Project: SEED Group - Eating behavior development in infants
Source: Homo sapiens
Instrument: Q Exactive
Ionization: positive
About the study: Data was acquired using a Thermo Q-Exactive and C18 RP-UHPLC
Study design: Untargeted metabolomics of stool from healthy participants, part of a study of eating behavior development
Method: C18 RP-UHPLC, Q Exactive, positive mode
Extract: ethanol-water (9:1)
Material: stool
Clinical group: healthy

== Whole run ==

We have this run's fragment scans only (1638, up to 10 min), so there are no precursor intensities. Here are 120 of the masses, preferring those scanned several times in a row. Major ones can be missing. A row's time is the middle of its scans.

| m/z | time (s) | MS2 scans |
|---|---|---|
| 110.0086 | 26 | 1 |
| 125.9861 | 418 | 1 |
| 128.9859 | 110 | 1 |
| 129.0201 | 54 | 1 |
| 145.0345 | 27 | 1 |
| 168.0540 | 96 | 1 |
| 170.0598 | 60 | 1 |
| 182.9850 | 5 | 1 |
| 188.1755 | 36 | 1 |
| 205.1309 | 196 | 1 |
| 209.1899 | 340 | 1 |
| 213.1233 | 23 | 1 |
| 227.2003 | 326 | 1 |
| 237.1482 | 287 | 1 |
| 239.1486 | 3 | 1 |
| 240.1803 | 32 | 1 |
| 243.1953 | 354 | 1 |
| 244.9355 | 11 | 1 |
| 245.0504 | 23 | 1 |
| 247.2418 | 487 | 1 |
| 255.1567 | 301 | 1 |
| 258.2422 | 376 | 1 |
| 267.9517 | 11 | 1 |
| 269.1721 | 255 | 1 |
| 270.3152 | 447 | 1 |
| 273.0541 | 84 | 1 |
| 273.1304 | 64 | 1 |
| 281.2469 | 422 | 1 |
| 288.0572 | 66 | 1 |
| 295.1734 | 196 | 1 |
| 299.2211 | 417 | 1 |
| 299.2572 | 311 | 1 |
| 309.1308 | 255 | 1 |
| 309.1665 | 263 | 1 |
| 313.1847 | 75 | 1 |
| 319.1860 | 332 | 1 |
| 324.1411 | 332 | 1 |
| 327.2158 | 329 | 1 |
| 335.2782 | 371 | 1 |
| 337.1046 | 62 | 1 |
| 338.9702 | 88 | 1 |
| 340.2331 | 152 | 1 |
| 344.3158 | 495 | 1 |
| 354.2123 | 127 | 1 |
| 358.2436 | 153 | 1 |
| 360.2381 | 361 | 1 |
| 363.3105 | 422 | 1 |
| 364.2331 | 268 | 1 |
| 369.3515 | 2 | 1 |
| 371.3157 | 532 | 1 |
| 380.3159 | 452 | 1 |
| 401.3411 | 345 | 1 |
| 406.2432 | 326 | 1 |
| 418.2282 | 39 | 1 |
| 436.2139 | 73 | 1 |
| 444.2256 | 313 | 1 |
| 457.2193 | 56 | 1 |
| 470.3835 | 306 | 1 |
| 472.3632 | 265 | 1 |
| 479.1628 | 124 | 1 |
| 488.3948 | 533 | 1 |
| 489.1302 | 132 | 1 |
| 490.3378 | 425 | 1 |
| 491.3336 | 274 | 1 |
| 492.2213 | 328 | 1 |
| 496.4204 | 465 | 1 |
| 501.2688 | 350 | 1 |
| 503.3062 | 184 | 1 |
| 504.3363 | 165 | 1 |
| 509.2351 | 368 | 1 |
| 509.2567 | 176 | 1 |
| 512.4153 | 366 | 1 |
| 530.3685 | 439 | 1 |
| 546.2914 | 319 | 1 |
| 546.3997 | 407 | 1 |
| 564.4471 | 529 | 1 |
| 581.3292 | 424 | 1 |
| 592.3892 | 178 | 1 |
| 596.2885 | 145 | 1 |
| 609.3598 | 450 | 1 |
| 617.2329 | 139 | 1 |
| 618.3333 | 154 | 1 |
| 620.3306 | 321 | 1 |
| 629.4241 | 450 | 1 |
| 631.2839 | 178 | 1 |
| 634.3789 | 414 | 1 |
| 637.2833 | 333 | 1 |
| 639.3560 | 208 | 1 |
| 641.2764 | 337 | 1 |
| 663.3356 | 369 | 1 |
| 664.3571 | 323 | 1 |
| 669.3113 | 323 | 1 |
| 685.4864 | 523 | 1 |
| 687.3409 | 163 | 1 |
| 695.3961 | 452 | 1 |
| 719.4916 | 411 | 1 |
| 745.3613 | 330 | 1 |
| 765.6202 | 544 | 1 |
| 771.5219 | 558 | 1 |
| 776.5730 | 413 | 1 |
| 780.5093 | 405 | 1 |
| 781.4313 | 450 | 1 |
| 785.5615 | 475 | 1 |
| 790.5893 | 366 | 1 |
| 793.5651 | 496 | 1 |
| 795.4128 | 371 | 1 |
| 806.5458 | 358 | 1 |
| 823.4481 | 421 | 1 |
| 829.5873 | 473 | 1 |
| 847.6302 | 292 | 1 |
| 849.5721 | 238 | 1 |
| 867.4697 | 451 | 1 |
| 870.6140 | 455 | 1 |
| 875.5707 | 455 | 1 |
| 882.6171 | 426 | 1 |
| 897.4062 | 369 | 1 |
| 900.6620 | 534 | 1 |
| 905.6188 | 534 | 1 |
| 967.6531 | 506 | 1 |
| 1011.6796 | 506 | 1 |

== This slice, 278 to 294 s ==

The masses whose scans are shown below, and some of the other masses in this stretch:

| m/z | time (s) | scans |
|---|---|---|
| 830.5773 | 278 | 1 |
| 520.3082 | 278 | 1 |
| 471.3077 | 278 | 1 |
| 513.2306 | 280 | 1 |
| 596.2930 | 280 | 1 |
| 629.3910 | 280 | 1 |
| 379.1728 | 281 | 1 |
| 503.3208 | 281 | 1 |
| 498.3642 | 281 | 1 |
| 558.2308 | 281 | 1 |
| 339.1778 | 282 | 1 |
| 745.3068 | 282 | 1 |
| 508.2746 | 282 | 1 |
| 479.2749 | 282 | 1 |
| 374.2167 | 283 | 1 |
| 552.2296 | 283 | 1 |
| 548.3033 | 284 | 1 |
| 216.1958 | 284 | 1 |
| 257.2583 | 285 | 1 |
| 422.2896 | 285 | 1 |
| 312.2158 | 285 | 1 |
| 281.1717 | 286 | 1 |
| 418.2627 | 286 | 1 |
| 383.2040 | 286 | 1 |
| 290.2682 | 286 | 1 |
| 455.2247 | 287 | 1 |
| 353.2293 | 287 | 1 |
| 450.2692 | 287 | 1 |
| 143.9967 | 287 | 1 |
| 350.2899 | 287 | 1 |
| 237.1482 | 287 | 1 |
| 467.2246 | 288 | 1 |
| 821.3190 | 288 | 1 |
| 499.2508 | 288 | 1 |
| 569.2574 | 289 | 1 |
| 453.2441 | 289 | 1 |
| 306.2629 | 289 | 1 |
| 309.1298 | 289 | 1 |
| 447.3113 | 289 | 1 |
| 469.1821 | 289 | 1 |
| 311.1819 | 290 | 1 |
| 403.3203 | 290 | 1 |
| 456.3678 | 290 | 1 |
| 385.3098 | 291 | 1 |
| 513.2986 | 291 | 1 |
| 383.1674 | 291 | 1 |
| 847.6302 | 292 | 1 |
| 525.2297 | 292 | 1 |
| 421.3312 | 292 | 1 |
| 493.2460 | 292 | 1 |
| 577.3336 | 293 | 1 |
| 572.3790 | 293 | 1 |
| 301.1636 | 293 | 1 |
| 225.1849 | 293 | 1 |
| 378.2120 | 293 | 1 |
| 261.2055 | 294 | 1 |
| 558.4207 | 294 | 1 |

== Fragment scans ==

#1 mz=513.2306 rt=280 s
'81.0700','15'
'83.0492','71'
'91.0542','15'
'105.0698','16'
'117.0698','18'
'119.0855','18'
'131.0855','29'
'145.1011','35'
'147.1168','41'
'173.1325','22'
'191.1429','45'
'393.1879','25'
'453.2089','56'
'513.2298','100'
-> C23H38NaO11+; most likely C23H38O11 as [M+Na]+. No structure assigned. This ion alone may not settle the call.
Assigned peaks: m/z 81.0700 C6H9+ | m/z 83.0492 C5H7O+ | m/z 91.0542 C7H7+ | m/z 105.0698 C8H9+ | m/z 117.0698 C9H9+ | m/z 119.0855 C9H11+ | m/z 131.0855 C10H11+ | m/z 145.1011 C11H13+ | m/z 147.1168 C11H15+ | m/z 173.1325 C13H17+ | m/z 191.1429 C13H19O+ | m/z 393.1879 C19H30NaO7+ | m/z 453.2089 C21H34NaO9+ | m/z 513.2298 precursor

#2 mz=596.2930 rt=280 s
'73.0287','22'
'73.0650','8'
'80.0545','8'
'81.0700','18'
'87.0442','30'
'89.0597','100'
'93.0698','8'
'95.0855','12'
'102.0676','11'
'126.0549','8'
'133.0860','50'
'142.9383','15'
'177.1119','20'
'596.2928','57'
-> Candidate ion formulas, none certain: C26H46NO14+, score 0.61. The first would be C26H45NO14 as [M+H]+. If C26H46NO14+: assigned ions: 177.1119 C8H17O4+, 126.0549 C6H8NO2+, 95.0855 C7H11+, 93.0698 C7H9+, 89.0597 C4H9O2+, 87.0442 C4H7O2+, 81.0700 C6H9+, 73.0650 C4H9O+, 73.0287 C3H5O2+.

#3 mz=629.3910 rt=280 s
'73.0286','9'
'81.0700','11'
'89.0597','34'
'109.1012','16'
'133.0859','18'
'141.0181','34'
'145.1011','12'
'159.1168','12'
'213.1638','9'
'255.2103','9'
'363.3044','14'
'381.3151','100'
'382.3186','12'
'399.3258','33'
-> C33H57O11+; most likely C33H56O11 as [M+H]+. No structure assigned.
Assigned peaks: m/z 73.0286 C3H5O2+ | m/z 81.0700 C6H9+ | m/z 89.0597 C4H9O2+ | m/z 109.1012 C8H13+ | m/z 141.0181 C6H5O4+ | m/z 145.1011 C11H13+ | m/z 159.1168 C12H15+ | m/z 213.1638 C16H21+ | m/z 255.2103 C19H27+ | m/z 399.3258 C27H43O2+

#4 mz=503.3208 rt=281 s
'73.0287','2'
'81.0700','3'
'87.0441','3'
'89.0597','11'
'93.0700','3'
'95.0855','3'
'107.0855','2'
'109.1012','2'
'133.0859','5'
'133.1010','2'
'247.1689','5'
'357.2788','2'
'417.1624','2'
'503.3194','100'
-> Candidate ion formulas, none certain: C26H47O9+, score 0.72. The first would be C26H46O9 as [M+H]+. If C26H47O9+: fragments: 357.2788 C24H37O2+, 247.1689 C16H23O2+, 109.1012 C8H13+, 107.0855 C8H11+, 95.0855 C7H11+, 93.0700 C7H9+, 89.0597 C4H9O2+, 87.0441 C4H7O2+, 81.0700 C6H9+, 73.0287 C3H5O2+.

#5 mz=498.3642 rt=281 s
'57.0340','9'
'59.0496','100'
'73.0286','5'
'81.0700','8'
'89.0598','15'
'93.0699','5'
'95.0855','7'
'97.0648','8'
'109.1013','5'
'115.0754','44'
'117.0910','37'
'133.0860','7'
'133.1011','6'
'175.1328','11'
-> C24H52NO9+; most likely C24H48O9 as [M+NH4]+. No structure assigned.
Assigned peaks: m/z 57.0340 C3H5O+ | m/z 59.0496 C3H7O+ | m/z 73.0286 C3H5O2+ | m/z 81.0700 C6H9+ | m/z 89.0598 C4H9O2+ | m/z 93.0699 C7H9+ | m/z 95.0855 C7H11+ | m/z 97.0648 C6H9O+ | m/z 109.1013 C8H13+ | m/z 115.0754 C6H11O2+ | m/z 117.0910 C6H13O2+ | m/z 175.1328 C9H19O3+

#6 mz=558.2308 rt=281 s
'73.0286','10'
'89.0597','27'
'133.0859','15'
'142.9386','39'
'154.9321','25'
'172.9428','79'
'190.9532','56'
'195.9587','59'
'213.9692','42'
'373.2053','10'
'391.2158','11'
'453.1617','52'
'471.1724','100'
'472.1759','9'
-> By mass alone: 89.0597 C4H9O2+, 73.0286 C3H5O2+.

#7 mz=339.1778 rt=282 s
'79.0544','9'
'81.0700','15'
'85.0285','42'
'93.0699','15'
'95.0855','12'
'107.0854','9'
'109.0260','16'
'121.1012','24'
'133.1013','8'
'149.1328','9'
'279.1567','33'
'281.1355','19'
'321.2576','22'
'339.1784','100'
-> C16H28NaO6+; most likely C16H28O6 as [M+Na]+. No structure assigned.
Assigned peaks: m/z 79.0544 C6H7+ | m/z 81.0700 C6H9+ | m/z 85.0285 C4H5O2+ | m/z 93.0699 C7H9+ | m/z 95.0855 C7H11+ | m/z 107.0854 C8H11+ | m/z 109.0260 C4H6NaO2+ | m/z 121.1012 C9H13+ | m/z 149.1328 C11H17+ | m/z 279.1567 C14H24NaO4+ | m/z 281.1355 C13H22NaO5+ | m/z 339.1784 precursor

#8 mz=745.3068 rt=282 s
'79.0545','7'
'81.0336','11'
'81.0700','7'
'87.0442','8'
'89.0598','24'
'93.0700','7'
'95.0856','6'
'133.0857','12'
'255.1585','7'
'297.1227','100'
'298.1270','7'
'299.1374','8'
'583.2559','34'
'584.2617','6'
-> Ion formula probably C39H45N4O11+.
Assigned peaks: m/z 79.0545 C6H7+ | m/z 81.0336 C5H5O+ | m/z 81.0700 C6H9+ | m/z 87.0442 C4H7O2+ | m/z 93.0700 C7H9+ | m/z 95.0856 C7H11+ | m/z 255.1585 C14H23O4+ | m/z 297.1227 C17H17N2O3+ | m/z 583.2559 C33H35N4O6+

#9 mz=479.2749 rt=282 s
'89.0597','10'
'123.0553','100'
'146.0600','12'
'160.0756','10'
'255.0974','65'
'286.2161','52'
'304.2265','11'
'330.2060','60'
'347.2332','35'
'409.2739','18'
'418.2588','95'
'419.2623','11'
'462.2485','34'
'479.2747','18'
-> Ion formula probably C25H39N2O7+.
Assigned peaks: m/z 123.0553 C6H7N2O+ | m/z 146.0600 C9H8NO+ | m/z 160.0756 C10H10NO+ | m/z 255.0974 C11H15N2O5+ | m/z 286.2161 C19H28NO+ | m/z 304.2265 C19H30NO2+ | m/z 330.2060 C20H28NO3+ | m/z 347.2332 C20H31N2O3+ | m/z 418.2588 C24H36NO5+ | m/z 462.2485 C25H36NO7+ | m/z 479.2747 precursor

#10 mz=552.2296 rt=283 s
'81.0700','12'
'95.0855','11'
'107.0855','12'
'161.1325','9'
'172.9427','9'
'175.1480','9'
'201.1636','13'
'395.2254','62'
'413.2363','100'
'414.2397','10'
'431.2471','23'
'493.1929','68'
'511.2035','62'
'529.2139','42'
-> By mass alone: 161.1325 C12H17+, 107.0855 C8H11+, 95.0855 C7H11+, 81.0700 C6H9+. Candidate ion formulas, none certain: C20H40N3NaO11P+, score 0.09.

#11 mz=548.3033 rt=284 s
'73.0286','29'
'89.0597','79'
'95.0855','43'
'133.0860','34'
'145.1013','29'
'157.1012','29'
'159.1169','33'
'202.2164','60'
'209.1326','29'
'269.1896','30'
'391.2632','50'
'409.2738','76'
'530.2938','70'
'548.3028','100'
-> Composition C30H46NO6S+; not identified further.
Assigned peaks: m/z 73.0286 C3H5O2+ | m/z 95.0855 C7H11+ | m/z 145.1013 C11H13+ | m/z 157.1012 C12H13+ | m/z 159.1169 C12H15+ | m/z 202.2164 C12H28NO+ | m/z 209.1326 C16H17+ | m/z 269.1896 C19H25O+ | m/z 391.2632 C27H35O2+ | m/z 409.2738 C27H37O3+ | m/z 530.2938 C30H44NO5S+ | m/z 548.3028 precursor

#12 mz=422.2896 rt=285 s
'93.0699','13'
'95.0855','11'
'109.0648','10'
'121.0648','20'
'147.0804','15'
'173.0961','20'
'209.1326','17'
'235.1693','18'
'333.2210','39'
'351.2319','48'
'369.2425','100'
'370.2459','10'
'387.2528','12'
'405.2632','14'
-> C24H40NO5+; most likely C24H36O5 as [M+NH4]+. No structure assigned.
Assigned peaks: m/z 93.0699 C7H9+ | m/z 95.0855 C7H11+ | m/z 109.0648 C7H9O+ | m/z 121.0648 C8H9O+ | m/z 147.0804 C10H11O+ | m/z 173.0961 C12H13O+ | m/z 209.1326 C16H17+ | m/z 235.1693 C15H23O2+ | m/z 333.2210 C24H29O+ | m/z 351.2319 C24H31O2+ | m/z 369.2425 C24H33O3+ | m/z 387.2528 C24H35O4+ | m/z 405.2632 C24H37O5+
Structure candidates for C24H36O5 [M+NH4]+, most likely first: 7alpha,12alpha-dihydroxy-3-oxochol-4-en-24-oate, CC(CCC(=O)O)C1CCC2C3C(O)CC4=CC(=O)CCC4(C)C3CC(O)C12C 15% | none of these 85%

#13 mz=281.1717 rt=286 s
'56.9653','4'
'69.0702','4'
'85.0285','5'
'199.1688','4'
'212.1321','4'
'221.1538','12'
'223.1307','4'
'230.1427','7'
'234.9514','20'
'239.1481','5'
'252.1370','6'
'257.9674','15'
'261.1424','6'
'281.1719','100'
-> Ion formula probably C14H26NaO4+. This scan alone may not settle the call.

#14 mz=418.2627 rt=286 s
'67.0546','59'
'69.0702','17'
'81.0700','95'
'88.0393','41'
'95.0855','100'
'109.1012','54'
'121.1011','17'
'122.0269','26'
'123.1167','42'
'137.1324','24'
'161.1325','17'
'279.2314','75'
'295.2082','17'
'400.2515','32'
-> C21H40NO5S+; most likely C21H39NO5S as [M+H]+. No structure assigned.
Assigned peaks: m/z 67.0546 C5H7+ | m/z 69.0702 C5H9+ | m/z 81.0700 C6H9+ | m/z 88.0393 C3H6NO2+ | m/z 95.0855 C7H11+ | m/z 109.1012 C8H13+ | m/z 121.1011 C9H13+ | m/z 122.0269 C3H8NO2S+ | m/z 123.1167 C9H15+ | m/z 137.1324 C10H17+ | m/z 161.1325 C12H17+ | m/z 279.2314 C18H31O2+ | m/z 295.2082 C18H31OS+ | m/z 400.2515 C21H38NO4S+
Structure candidates for C21H39NO5S [M+H]+, most likely first: CCCCCC(O)C(CC=CCCCCCCCC(=O)O)SCC(N)C(=O)O (in silico) 12% | none of these 88%

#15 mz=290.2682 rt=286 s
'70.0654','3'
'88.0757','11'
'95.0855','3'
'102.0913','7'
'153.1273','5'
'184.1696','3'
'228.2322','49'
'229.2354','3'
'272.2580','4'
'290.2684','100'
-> [M+H]+ of C16H35NO3; probably 2-[decyl-[2-(2-hydroxyethoxy)ethyl]amino]ethanol, CCCCCCCCCCN(CCO)CCOCCO or a near isomer. Class: Organonitrogen compounds.
Assigned peaks: m/z 70.0654 C4H8N+ | m/z 88.0757 C4H10NO+ | m/z 95.0855 C7H11+ | m/z 102.0913 C5H12NO+ | m/z 153.1273 C10H17O+ | m/z 228.2322 C14H30NO+ | m/z 272.2580 C16H34NO2+ | m/z 290.2684 precursor

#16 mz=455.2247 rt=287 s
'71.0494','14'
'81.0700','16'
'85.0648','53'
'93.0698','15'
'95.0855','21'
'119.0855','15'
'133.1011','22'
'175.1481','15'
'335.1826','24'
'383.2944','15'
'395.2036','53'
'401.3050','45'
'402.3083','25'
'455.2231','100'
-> C21H36NaO9+; most likely C21H36O9 as [M+Na]+. No structure assigned.
Assigned peaks: m/z 71.0494 C4H7O+ | m/z 81.0700 C6H9+ | m/z 85.0648 C5H9O+ | m/z 93.0698 C7H9+ | m/z 95.0855 C7H11+ | m/z 119.0855 C9H11+ | m/z 175.1481 C13H19+ | m/z 335.1826 C17H28NaO5+ | m/z 395.2036 C19H32NaO7+ | m/z 455.2231 precursor

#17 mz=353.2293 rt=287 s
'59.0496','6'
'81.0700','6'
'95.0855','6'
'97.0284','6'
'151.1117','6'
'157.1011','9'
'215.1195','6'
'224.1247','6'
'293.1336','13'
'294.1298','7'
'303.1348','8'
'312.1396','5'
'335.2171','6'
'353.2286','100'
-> Ion formula probably C18H34NaO5+. This scan alone may not settle the call.

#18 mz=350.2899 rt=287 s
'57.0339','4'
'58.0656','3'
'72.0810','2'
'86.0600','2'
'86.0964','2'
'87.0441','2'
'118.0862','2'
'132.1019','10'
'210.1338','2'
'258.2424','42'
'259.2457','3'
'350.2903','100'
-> C18H40NO5+; most likely C18H40NO5 as [M]+. No structure assigned.
Assigned peaks: m/z 57.0339 C3H5O+ | m/z 58.0656 C3H8N+ | m/z 72.0810 C4H10N+ | m/z 86.0600 C4H8NO+ | m/z 86.0964 C5H12N+ | m/z 87.0441 C4H7O2+ | m/z 118.0862 C5H12NO2+ | m/z 132.1019 C6H14NO2+ | m/z 210.1338 C8H20NO5+ | m/z 258.2424 C15H32NO2+ | m/z 350.2903 precursor
Structure candidates for C18H40NO5 [M]+, most likely first: CCCCCCCCCC[N+](CCO)(CC(O)CO)CC(O)CO (in silico) 18% | none of these 82%

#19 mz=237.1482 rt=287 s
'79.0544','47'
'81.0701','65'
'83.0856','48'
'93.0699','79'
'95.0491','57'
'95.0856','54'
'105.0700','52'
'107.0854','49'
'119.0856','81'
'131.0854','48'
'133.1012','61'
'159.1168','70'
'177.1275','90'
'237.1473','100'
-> C14H21O3+; most likely C14H20O3 as [M+H]+. No structure assigned.
Assigned peaks: m/z 79.0544 C6H7+ | m/z 81.0701 C6H9+ | m/z 83.0856 C6H11+ | m/z 93.0699 C7H9+ | m/z 95.0491 C6H7O+ | m/z 95.0856 C7H11+ | m/z 105.0700 C8H9+ | m/z 107.0854 C8H11+ | m/z 119.0856 C9H11+ | m/z 131.0854 C10H11+ | m/z 159.1168 C12H15+ | m/z 177.1275 C12H17O+ | m/z 237.1473 precursor

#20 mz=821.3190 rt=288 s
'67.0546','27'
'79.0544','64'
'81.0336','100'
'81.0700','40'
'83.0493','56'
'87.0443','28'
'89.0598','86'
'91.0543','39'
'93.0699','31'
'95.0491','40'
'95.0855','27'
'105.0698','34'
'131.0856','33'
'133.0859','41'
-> C38H54NaO18+; most likely C38H54O18 as [M+Na]+. No structure assigned. This ion alone may not settle the call.
Assigned peaks: m/z 67.0546 C5H7+ | m/z 79.0544 C6H7+ | m/z 81.0336 C5H5O+ | m/z 81.0700 C6H9+ | m/z 83.0493 C5H7O+ | m/z 87.0443 C4H7O2+ | m/z 89.0598 C4H9O2+ | m/z 91.0543 C7H7+ | m/z 93.0699 C7H9+ | m/z 95.0491 C6H7O+ | m/z 95.0855 C7H11+ | m/z 105.0698 C8H9+ | m/z 131.0856 C10H11+

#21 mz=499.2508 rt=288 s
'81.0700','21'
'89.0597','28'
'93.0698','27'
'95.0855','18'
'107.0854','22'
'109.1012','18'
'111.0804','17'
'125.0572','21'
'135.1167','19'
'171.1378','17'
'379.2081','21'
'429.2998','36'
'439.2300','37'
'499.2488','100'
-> Ion formula probably C23H40NaO10+.
Assigned peaks: m/z 81.0700 C6H9+ | m/z 89.0597 C4H9O2+ | m/z 93.0698 C7H9+ | m/z 95.0855 C7H11+ | m/z 107.0854 C8H11+ | m/z 109.1012 C8H13+ | m/z 111.0804 C7H11O+ | m/z 125.0572 C5H10NaO2+ | m/z 135.1167 C10H15+ | m/z 171.1378 C10H19O2+ | m/z 379.2081 C19H32NaO6+ | m/z 439.2300 C21H36NaO8+ | m/z 499.2488 precursor

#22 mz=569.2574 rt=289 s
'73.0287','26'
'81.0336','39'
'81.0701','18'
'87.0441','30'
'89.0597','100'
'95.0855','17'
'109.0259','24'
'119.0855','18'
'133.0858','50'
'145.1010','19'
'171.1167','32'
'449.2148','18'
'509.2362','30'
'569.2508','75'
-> Mass differences fit C2H4O2 to 509.2362. By mass alone: 171.1167 C13H15+, 145.1010 C11H13+, 119.0855 C9H11+, 95.0855 C7H11+, 89.0597 C4H9O2+, 87.0441 C4H7O2+, 81.0701 C6H9+, 81.0336 C5H5O+, 73.0287 C3H5O2+.

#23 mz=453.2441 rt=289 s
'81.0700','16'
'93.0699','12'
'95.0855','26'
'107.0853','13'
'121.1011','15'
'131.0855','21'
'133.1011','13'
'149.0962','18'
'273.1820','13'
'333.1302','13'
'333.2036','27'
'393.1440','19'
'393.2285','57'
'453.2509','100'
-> Mass differences fit C6H12O6 to 273.1820. By mass alone: 149.0962 C10H13O+, 131.0855 C10H11+, 121.1011 C9H13+, 107.0853 C8H11+, 95.0855 C7H11+, 93.0699 C7H9+, 81.0700 C6H9+. Candidate ion formulas, none certain: C22H38NaO8+, score 0.10.

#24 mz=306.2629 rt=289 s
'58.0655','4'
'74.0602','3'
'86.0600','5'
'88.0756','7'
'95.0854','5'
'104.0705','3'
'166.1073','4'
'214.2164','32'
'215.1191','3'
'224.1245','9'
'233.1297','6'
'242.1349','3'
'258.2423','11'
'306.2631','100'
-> Ion formula probably C16H36NO4+. This scan alone may not settle the call.
Assigned peaks: m/z 58.0655 C3H8N+ | m/z 74.0602 C3H8NO+ | m/z 86.0600 C4H8NO+ | m/z 88.0756 C4H10NO+ | m/z 95.0854 C7H11+ | m/z 104.0705 C4H10NO2+ | m/z 166.1073 C6H16NO4+ | m/z 214.2164 C13H28NO+ | m/z 258.2423 C15H32NO2+ | m/z 306.2631 precursor
Structure candidates for C16H35NO4 [M+H]+, most likely first: 3-[decyl(2,3-dihydroxypropyl)amino]propane-1,2-diol, CCCCCCCCCCN(CC(O)CO)CC(O)CO 6% | CCCCCCCCCC[N+]([O-])(CCO)CCOCCO (in silico) 4% | none of these 90%

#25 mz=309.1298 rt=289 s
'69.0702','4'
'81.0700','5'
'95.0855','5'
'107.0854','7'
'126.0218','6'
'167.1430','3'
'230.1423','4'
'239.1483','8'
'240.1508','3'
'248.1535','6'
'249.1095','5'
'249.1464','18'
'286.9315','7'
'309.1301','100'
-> Ion formula probably C14H22NaO6+. This scan alone may not settle the call.
Assigned peaks: m/z 69.0702 C5H9+ | m/z 81.0700 C6H9+ | m/z 95.0855 C7H11+ | m/z 107.0854 C8H11+ | m/z 167.1430 C11H19O+ | m/z 249.1095 C12H18NaO4+ | m/z 309.1301 precursor

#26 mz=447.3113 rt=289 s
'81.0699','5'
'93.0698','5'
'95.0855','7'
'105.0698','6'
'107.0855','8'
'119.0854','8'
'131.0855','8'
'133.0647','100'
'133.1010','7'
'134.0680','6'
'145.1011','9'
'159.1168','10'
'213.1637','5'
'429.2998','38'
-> Ion formula probably C27H43O5+.
Assigned peaks: m/z 81.0699 C6H9+ | m/z 93.0698 C7H9+ | m/z 95.0855 C7H11+ | m/z 105.0698 C8H9+ | m/z 107.0855 C8H11+ | m/z 119.0854 C9H11+ | m/z 131.0855 C10H11+ | m/z 133.0647 C9H9O+ | m/z 145.1011 C11H13+ | m/z 159.1168 C12H15+ | m/z 213.1637 C16H21+ | m/z 429.2998 C27H41O4+

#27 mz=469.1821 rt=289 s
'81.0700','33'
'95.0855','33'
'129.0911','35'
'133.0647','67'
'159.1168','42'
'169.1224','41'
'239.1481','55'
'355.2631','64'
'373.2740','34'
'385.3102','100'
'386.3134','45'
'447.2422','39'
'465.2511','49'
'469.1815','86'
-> C24H30NaO8+; most likely C24H30O8 as [M+Na]+. No structure assigned. This scan alone may not settle the call.
Assigned peaks: m/z 81.0700 C6H9+ | m/z 95.0855 C7H11+ | m/z 129.0911 C7H13O2+ | m/z 133.0647 C9H9O+ | m/z 159.1168 C12H15+ | m/z 169.1224 C10H17O2+ | m/z 239.1481 C10H23O6+ | m/z 469.1815 precursor

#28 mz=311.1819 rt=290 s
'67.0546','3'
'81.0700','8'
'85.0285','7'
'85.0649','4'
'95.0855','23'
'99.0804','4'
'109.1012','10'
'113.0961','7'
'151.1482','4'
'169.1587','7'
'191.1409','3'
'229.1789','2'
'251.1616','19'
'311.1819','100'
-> C15H28NaO5+; most likely C15H28O5 as [M+Na]+. No structure assigned. This scan alone may not settle the call.
Assigned peaks: m/z 67.0546 C5H7+ | m/z 81.0700 C6H9+ | m/z 85.0285 C4H5O2+ | m/z 85.0649 C5H9O+ | m/z 95.0855 C7H11+ | m/z 99.0804 C6H11O+ | m/z 109.1012 C8H13+ | m/z 113.0961 C7H13O+ | m/z 151.1482 C11H19+ | m/z 169.1587 C11H21O+ | m/z 191.1409 C11H20NaO+ | m/z 229.1789 C13H25O3+ | m/z 251.1616 C13H24NaO3+ | m/z 311.1819 precursor

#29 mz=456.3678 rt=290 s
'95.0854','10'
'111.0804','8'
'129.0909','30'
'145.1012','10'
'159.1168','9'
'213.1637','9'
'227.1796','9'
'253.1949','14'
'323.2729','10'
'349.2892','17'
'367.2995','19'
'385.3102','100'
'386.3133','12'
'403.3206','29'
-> [M+NH4]+ of C26H46O5; a weak lead is CC(O)C(O)CCC(C)C1CCC2C3C(O)CC4CC(O)CCC4(C)C3CC(O)C12C or something close to it. Class: Steroids and steroid derivatives.
Assigned peaks: m/z 95.0854 C7H11+ | m/z 111.0804 C7H11O+ | m/z 129.0909 C7H13O2+ | m/z 145.1012 C11H13+ | m/z 159.1168 C12H15+ | m/z 213.1637 C16H21+ | m/z 227.1796 C17H23+ | m/z 323.2729 C24H35+ | m/z 367.2995 C26H39O+ | m/z 385.3102 C26H41O2+ | m/z 403.3206 C26H43O3+
Structure candidates for C26H46O5 [M+NH4]+, most likely first: CC(O)C(O)CCC(C)C1CCC2C3C(O)CC4CC(O)CCC4(C)C3CC(O)C12C 22% | CC(CCC(O)CCO)C1CCC2C3C(O)CC4CC(O)CCC4(C)C3CC(O)C12C 13% | none of these 65%

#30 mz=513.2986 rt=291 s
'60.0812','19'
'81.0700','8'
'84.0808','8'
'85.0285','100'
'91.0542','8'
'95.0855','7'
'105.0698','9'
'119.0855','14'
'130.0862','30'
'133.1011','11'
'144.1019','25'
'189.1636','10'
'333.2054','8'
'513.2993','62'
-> By mass alone: 144.1019 C7H14NO2+, 130.0862 C6H12NO2+, 119.0855 C9H11+, 105.0698 C8H9+, 95.0855 C7H11+, 91.0542 C7H7+, 85.0285 C4H5O2+, 84.0808 C5H10N+, 81.0700 C6H9+, 60.0812 C3H10N+. Candidate ion formulas, none certain: C26H45N2O6S+, score 0.43.

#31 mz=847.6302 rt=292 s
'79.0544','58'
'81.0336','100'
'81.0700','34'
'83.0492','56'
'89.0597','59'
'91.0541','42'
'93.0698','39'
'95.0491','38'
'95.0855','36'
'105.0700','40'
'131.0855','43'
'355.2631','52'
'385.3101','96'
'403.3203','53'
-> By mass alone: 131.0855 C10H11+, 105.0700 C8H9+, 95.0855 C7H11+, 95.0491 C6H7O+, 93.0698 C7H9+, 91.0541 C7H7+, 89.0597 C4H9O2+, 83.0492 C5H7O+, 81.0700 C6H9+, 81.0336 C5H5O+, 79.0544 C6H7+.

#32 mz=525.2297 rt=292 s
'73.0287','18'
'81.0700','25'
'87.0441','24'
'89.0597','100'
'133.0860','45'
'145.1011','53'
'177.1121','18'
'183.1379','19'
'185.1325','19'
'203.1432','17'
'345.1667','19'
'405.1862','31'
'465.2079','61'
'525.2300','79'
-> C24H38NaO11+; most likely C24H38O11 as [M+Na]+. No structure assigned.
Assigned peaks: m/z 73.0287 C3H5O2+ | m/z 81.0700 C6H9+ | m/z 87.0441 C4H7O2+ | m/z 89.0597 C4H9O2+ | m/z 145.1011 C11H13+ | m/z 177.1121 C8H17O4+ | m/z 183.1379 C11H19O2+ | m/z 185.1325 C14H17+ | m/z 203.1432 C14H19O+ | m/z 345.1667 C18H26NaO5+ | m/z 465.2079 C22H34NaO9+ | m/z 525.2300 precursor

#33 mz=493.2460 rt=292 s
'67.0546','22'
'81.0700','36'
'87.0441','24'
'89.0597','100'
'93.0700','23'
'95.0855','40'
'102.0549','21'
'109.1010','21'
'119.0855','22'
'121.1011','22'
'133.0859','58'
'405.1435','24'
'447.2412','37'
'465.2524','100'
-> Mass differences fit CO to 465.2524, CH2O2 to 447.2412. By mass alone: 121.1011 C9H13+, 119.0855 C9H11+, 109.1010 C8H13+, 102.0549 C4H8NO2+, 95.0855 C7H11+, 93.0700 C7H9+, 89.0597 C4H9O2+, 87.0441 C4H7O2+, 81.0700 C6H9+, 67.0546 C5H7+.

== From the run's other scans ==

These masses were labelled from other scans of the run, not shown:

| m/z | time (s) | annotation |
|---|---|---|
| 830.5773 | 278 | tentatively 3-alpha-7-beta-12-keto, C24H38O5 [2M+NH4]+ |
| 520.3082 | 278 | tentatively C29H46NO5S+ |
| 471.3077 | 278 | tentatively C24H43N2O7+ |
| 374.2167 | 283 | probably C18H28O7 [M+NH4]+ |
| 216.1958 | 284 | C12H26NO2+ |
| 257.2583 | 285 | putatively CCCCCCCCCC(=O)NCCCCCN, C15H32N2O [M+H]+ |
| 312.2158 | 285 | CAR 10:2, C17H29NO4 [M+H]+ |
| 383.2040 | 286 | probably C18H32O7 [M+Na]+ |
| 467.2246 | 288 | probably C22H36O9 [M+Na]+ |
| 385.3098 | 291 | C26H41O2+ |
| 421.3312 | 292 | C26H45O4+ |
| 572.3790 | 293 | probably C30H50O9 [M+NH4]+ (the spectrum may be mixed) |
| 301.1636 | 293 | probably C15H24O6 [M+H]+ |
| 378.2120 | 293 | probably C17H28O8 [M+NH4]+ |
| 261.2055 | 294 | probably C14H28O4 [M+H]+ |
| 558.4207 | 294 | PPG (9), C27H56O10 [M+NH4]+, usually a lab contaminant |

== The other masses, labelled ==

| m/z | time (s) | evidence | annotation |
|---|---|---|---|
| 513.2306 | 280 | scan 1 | probably C23H38O11 [M+Na]+ |
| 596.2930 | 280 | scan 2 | unknown |
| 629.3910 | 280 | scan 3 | probably C33H56O11 [M+H]+ |
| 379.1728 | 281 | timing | probably [M+Na]+ of the molecule that gives 374.2167 (C18H28O7) |
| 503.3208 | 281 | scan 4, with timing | probably [M+Na]+ of the molecule that gives 498.3642 (C24H48O9) |
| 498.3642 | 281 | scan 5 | probably C24H48O9 [M+NH4]+ |
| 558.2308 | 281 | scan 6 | unknown |
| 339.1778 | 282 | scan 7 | probably C16H28O6 [M+Na]+ |
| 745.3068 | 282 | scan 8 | tentatively C39H45N4O11+ |
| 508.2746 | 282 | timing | probably [M+NH4]+ of the molecule that gives 513.2306 (C23H38O11) |
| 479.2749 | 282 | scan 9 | tentatively C25H39N2O7+ |
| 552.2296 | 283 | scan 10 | unknown |
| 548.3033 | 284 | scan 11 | C30H46NO6S+ |
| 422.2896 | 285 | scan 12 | probably C24H36O5 [M+NH4]+ |
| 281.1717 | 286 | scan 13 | tentatively C14H26NaO4+ |
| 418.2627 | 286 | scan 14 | probably C21H39NO5S [M+H]+ |
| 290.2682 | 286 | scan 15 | likely 2-[decyl-[2-(2-hydroxyethoxy)ethyl]amino]ethanol or an isomer, C16H35NO3 [M+H]+, usually a lab contaminant |
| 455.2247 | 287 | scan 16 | probably C21H36O9 [M+Na]+ |
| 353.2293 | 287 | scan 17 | tentatively C18H34NaO5+ |
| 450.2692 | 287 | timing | probably [M+NH4]+ of the molecule that gives 455.2247 (C21H36O9) |
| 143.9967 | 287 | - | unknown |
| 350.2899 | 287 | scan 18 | probably C18H40NO5 [M]+ |
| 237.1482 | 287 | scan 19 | probably C14H20O3 [M+H]+ |
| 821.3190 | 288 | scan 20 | probably C38H54O18 [M+Na]+ |
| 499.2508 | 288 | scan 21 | tentatively C23H40NaO10+ |
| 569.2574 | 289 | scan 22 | unknown |
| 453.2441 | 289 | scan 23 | unknown |
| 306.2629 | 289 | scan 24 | tentatively C16H36NO4+ |
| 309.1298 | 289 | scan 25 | tentatively C14H22NaO6+ |
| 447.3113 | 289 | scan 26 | tentatively C27H43O5+ |
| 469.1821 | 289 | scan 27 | probably C24H30O8 [M+Na]+ |
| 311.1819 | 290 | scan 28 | probably C15H28O5 [M+Na]+ |
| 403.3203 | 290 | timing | probably [M+H-2H2O]+ of the molecule that gives 456.3678 (C26H46O5) |
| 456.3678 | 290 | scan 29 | tentatively CC(O)C(O)CCC(C)C1CCC2C3C(O)CC4CC(O)CCC4(C)C3CC(O)C12C or an isomer, C26H46O5 [M+NH4]+ |
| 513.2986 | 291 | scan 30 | unknown |
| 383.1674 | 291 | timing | probably [M+Na]+ of the molecule that gives 378.2120 (C17H28O8) |
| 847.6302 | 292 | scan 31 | unknown |
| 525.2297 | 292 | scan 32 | probably C24H38O11 [M+Na]+ |
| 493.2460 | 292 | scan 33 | unknown |
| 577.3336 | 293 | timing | probably [M+Na]+ of the molecule that gives 572.3790 (C30H50O9) |
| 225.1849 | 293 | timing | probably [M+H-2H2O]+ of the molecule that gives 261.2055 (C14H28O4) |

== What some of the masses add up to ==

- At 280 s, 2 masses probably come from one molecule, C23H38O11: 513.2306 [M+Na]+ and 508.2746 [M+NH4]+.
- At 281 s, 2 masses probably come from one molecule, C24H48O9: 498.3642 [M+NH4]+ and 503.3208 [M+Na]+.
- At 283 s, 2 masses probably come from one molecule, C18H28O7: 374.2167 [M+NH4]+ and 379.1728 [M+Na]+.
- At 287 s, 2 masses probably come from one molecule, C21H36O9: 455.2247 [M+Na]+ and 450.2692 [M+NH4]+.
- At 290 s, 2 masses probably come from one molecule, tentatively CC(O)C(O)CCC(C)C1CCC2C3C(O)CC4CC(O)CCC4(C)C3CC(O)C12C or an isomer (C26H46O5): 456.3678 [M+NH4]+ and 403.3203 [M+H-2H2O]+.
- At 293 s, 2 masses probably come from one molecule, C30H50O9: 572.3790 [M+NH4]+ and 577.3336 [M+Na]+.
- At 293 s, 2 masses probably come from one molecule, C17H28O8: 378.2120 [M+NH4]+ and 383.1674 [M+Na]+.
- At 294 s, 2 masses probably come from one molecule, C14H28O4: 261.2055 [M+H]+ and 225.1849 [M+H-2H2O]+.